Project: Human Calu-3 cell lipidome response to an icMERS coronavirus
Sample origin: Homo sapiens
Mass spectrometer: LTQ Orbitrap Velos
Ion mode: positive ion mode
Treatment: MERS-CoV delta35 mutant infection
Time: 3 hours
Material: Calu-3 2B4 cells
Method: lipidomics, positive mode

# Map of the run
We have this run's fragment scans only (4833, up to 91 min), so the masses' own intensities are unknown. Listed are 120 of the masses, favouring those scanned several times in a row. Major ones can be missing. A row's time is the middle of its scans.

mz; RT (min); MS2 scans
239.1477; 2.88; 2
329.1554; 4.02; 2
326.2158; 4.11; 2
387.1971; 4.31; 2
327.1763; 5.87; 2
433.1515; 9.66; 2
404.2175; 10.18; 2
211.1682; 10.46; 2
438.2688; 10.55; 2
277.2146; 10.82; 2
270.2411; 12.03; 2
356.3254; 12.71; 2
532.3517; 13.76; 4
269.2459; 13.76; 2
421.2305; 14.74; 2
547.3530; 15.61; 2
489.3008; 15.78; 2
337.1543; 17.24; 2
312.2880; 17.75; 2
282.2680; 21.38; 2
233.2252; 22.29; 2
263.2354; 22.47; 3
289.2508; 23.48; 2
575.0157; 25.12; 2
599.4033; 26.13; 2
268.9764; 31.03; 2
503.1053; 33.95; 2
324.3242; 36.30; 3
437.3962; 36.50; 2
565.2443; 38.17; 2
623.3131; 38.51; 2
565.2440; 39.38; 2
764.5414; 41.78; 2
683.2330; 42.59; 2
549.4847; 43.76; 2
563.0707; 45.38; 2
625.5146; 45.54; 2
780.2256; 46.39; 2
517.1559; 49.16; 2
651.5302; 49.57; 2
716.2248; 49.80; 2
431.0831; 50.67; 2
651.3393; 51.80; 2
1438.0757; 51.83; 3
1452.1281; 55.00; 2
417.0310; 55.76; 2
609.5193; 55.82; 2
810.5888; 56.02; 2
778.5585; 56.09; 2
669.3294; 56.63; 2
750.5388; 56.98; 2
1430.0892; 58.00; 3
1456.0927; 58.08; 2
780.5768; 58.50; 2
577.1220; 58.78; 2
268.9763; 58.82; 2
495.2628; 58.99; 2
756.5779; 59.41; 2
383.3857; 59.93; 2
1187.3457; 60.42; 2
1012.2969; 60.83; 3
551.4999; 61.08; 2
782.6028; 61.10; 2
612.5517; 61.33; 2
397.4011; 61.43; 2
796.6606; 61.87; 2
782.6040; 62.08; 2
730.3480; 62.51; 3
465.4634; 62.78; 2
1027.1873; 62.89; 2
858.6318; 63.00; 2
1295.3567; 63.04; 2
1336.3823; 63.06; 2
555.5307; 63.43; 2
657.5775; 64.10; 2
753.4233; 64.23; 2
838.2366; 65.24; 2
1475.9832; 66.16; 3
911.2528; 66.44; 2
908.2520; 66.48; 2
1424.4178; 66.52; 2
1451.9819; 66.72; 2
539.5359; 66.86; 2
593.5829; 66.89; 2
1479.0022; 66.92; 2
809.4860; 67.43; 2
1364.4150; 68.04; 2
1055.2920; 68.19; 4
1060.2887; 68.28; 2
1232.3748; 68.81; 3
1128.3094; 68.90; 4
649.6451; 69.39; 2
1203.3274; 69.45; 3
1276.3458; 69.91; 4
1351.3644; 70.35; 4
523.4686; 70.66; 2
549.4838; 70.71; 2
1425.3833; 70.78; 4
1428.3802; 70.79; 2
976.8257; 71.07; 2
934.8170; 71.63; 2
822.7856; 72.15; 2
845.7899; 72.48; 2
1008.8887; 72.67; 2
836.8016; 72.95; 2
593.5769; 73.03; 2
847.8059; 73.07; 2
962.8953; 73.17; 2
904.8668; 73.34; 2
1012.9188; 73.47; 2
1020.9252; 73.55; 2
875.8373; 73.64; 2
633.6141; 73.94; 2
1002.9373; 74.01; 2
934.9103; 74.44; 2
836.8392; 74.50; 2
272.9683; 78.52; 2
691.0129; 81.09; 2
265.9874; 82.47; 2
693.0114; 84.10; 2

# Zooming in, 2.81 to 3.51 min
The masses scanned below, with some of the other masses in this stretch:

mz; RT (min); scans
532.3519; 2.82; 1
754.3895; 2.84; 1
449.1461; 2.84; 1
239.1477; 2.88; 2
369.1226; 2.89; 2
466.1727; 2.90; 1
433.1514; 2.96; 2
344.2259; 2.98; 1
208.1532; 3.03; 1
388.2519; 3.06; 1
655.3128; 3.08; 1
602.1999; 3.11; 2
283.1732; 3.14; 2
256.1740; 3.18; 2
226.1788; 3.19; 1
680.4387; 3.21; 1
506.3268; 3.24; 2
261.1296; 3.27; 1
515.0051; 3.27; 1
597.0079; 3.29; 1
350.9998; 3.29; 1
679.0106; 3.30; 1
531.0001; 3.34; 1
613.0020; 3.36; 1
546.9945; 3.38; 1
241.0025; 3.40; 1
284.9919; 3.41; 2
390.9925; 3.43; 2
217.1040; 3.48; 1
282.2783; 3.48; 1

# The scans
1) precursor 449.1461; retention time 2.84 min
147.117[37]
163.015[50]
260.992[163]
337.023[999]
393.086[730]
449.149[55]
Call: Tentatively CC(C)(C)c1ccc(OP2(=O)OCC3(COP(=O)(O)OC3)CO2)c(C(C)(C)C)c1 (C19H30O8P2, [M+H]+).
Possible structures for C19H30O8P2 [M+H]+ (probability): CC(C)(C)c1ccc(OP2(=O)OCC3(COP(=O)(O)OC3)CO2)c(C(C)(C)C)c1 0.52 | something else 0.48

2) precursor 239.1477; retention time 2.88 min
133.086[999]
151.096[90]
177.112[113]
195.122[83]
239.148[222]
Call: Assigned ions: 195.122 C8H19O5+, 177.112 C8H17O4+, 151.096 C6H15O4+, 133.086 C6H13O3+. Tentatively pentaethylene glycol, OCCOCCOCCOCCOCCO (C10H22O6, [M+H]+). Class: Organooxygen compounds.
Possible structures for C10H22O6 [M+H]+ (probability): pentaethylene glycol, OCCOCCOCCOCCOCCO 0.68 | something else 0.32

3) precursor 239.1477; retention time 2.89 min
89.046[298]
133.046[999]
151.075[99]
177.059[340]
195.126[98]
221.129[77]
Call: Ion formula C10H23O6+; adduct and structure open. A better scan would help confirm this. Much of the strong signal is not assigned to this ion.

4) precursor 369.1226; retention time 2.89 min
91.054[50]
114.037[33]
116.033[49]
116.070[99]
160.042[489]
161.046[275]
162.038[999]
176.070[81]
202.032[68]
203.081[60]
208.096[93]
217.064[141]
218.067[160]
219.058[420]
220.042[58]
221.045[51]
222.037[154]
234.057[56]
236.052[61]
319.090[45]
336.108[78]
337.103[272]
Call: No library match. Formula: undetermined. By mass alone: 116.070 C5H10NO2+, 91.054 C7H7+.

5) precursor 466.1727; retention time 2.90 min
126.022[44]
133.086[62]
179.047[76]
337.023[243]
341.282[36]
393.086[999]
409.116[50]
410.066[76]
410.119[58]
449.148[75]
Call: Elutes with scan 1, and together they fit one molecule, C19H30O8P2, as [M+H]+ there and [M+NH4]+ here. So this ion is probably C19H34NO8P2+.

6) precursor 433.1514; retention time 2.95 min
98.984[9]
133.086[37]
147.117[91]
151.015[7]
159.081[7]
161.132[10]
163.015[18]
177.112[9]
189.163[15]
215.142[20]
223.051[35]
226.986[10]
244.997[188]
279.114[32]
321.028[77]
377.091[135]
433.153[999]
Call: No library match. Ranked ion formulas (unconfirmed): C24H27NaO4P+ 0.31. Losses from the precursor: C4H8 to 377.091. By mass alone: 161.132 C12H17+, 147.117 C11H15+, 133.086 C6H13O3+. Often a marker: 133.086 (polyethylene glycol unit); isomers are possible.

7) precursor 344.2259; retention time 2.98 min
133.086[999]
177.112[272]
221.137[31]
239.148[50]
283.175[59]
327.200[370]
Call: Best structure, with high confidence: heptaethylene glycol, OCCOCCOCCOCCOCCOCCOCCO (C14H30O8, [M+NH4]+). Class: Organooxygen compounds.
Possible structures for C14H30O8 [M+NH4]+ (probability): heptaethylene glycol, OCCOCCOCCOCCOCCOCCOCCO 0.99 | something else 0.01

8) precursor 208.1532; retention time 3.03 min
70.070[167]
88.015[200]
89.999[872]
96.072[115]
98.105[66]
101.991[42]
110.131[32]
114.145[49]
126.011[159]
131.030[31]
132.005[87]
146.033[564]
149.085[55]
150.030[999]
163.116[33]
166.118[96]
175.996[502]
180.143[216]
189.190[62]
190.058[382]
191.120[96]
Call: Tentative composition C9H22NO4+. A better scan would help confirm this. Much of the strong signal is not assigned to this ion.

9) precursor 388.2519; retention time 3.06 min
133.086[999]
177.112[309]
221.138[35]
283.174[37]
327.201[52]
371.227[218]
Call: Best structure, with high confidence: Octaethylene glycol, OCCOCCOCCOCCOCCOCCOCCOCCO (C16H34O9, [M+NH4]+). Class: Organooxygen compounds.
Possible structures for C16H34O9 [M+NH4]+ (probability): Octaethylene glycol, OCCOCCOCCOCCOCCOCCOCCOCCO 0.92 | something else 0.08

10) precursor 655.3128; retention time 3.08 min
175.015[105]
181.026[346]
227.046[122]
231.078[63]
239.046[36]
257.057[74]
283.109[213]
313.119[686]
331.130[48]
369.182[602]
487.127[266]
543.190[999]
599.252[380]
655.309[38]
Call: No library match. Ranked ion formulas (unconfirmed): C40H44N2NaO5+ 0.20. Losses from the precursor: C4H8 to 599.252.

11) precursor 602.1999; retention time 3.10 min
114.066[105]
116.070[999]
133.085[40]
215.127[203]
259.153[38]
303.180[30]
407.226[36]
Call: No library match. Ranked ion formulas (unconfirmed): C21H36N3O17+ 0.40. By mass alone: 116.070 C5H10NO2+, 114.066 C4H8N3O+.

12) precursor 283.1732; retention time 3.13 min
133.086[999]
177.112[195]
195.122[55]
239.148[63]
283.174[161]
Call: Assigned ions: 239.148 C10H23O6+, 195.122 C8H19O5+, 177.112 C8H17O4+, 133.086 C6H13O3+. Best structure, with high confidence: Hexaethylene glycol, OCCOCCOCCOCCOCCOCCO (C12H26O7, [M+H]+). Class: Organooxygen compounds.
Possible structures for C12H26O7 [M+H]+ (probability): Hexaethylene glycol, OCCOCCOCCOCCOCCOCCO 0.96 | something else 0.04

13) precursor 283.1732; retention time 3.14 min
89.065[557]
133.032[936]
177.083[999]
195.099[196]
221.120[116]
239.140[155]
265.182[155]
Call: Ion formula C12H27O7+; adduct and structure open. A better scan would help confirm this. Much of the strong signal is not assigned to this ion.

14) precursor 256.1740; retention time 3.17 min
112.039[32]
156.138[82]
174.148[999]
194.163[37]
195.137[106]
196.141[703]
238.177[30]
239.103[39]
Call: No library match. Formula: undetermined. By mass alone: 156.138 C9H18NO+.

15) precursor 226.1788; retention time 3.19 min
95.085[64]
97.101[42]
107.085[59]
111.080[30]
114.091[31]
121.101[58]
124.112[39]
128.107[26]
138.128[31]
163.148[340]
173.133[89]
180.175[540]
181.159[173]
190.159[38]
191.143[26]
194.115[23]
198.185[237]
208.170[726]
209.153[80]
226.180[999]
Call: Assigned product ions: 208.170 C13H22NO+, 180.175 C12H22N+. Ion formula C13H24NO2+; adduct and structure open.

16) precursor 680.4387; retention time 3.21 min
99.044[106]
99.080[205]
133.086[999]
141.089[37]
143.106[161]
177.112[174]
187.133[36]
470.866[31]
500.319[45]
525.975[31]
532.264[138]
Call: Peaks explained: 177.112 C8H17O4+, 133.086 C6H13O3+, 99.080 C6H11O+. Tentative composition C30H66NO15+.

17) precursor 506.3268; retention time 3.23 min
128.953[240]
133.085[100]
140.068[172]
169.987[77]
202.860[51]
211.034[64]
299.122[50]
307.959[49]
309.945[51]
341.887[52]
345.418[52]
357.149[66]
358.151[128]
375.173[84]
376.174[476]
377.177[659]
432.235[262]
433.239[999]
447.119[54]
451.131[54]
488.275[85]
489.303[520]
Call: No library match. Formula: undetermined. Losses from the precursor: NH3 to 489.303. By mass alone: 133.085 C6H13O3+.

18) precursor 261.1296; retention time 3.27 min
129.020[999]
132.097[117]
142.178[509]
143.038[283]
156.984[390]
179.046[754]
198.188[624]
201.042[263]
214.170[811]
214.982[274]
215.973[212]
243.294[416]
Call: Tentative composition C10H22NaO6+. Another ion of the same compound would help confirm this. Much of the strong signal is not assigned to this ion.

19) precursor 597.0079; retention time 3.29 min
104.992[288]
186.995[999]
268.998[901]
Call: Likely salt cluster ion: C14H21O14Na8+.

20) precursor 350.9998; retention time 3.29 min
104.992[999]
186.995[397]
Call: Likely salt cluster ion: C8H12O8Na5+.

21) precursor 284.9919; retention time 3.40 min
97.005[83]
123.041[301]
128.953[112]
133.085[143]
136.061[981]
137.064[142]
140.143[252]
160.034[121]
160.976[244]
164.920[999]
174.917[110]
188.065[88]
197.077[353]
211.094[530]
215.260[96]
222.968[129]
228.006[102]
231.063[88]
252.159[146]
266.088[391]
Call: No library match. Formula: undetermined.

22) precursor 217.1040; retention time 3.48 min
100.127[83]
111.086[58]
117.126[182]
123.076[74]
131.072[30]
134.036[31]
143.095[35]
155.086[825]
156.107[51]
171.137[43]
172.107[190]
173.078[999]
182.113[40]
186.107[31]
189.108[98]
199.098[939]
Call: Tentative composition C9H14N4NaO+. A better scan would help confirm this. Much of the strong signal is not assigned to this ion.

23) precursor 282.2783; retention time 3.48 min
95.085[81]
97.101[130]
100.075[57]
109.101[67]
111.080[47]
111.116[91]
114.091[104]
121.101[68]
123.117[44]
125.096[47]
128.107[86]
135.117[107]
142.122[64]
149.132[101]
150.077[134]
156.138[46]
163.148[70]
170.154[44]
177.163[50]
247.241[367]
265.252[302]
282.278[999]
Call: A weak lead: FA 18:1 amide, C18H35NO, [M+H]+.

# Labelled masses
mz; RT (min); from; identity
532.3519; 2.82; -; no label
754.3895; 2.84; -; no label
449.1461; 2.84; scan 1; tentatively CC(C)(C)c1ccc(OP2(=O)OCC3(COP(=O)(O)OC3)CO2)c(C(C)(C)C)c1, C19H30O8P2 [M+H]+, usually a lab contaminant
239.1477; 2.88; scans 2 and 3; tentatively pentaethylene glycol, C10H22O6 [M+H]+, usually a lab contaminant
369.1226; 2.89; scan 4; no label
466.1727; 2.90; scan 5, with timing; probably [M+NH4]+ of the molecule that gives 449.1461 (C19H30O8P2), usually a lab contaminant
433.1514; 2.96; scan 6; no label
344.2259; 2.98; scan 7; heptaethylene glycol, C14H30O8 [M+NH4]+, usually a lab contaminant
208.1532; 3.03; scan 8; tentatively C9H22NO4+ (the spectrum may be mixed)
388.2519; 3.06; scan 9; Octaethylene glycol, C16H34O9 [M+NH4]+, usually a lab contaminant
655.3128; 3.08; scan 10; no label
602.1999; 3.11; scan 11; no label
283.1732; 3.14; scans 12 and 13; Hexaethylene glycol, C12H26O7 [M+H]+, usually a lab contaminant
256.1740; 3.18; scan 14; no label
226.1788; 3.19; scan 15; C13H24NO2+
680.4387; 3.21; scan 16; tentatively C30H66NO15+
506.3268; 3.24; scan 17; no label
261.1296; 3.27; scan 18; tentatively C10H22NaO6+ (the spectrum may be mixed)
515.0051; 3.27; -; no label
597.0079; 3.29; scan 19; probably a salt cluster ion
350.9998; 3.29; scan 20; probably a salt cluster ion
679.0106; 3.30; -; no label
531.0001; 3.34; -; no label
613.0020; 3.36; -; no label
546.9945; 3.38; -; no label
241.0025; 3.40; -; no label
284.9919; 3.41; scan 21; no label
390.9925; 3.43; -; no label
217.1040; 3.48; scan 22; tentatively C9H14N4NaO+ (the spectrum may be mixed)
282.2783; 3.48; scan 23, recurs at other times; tentatively FA 18:1 amide, C18H35NO [M+H]+, usually a lab contaminant (perhaps background, or a peak's tail)

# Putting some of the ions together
- At 2.84 min, 2 masses probably come from one molecule, tentatively CC(C)(C)c1ccc(OP2(=O)OCC3(COP(=O)(O)OC3)CO2)c(C(C)(C)C)c1 (C19H30O8P2), usually a lab contaminant: 449.1461 [M+H]+ and 466.1727 [M+NH4]+.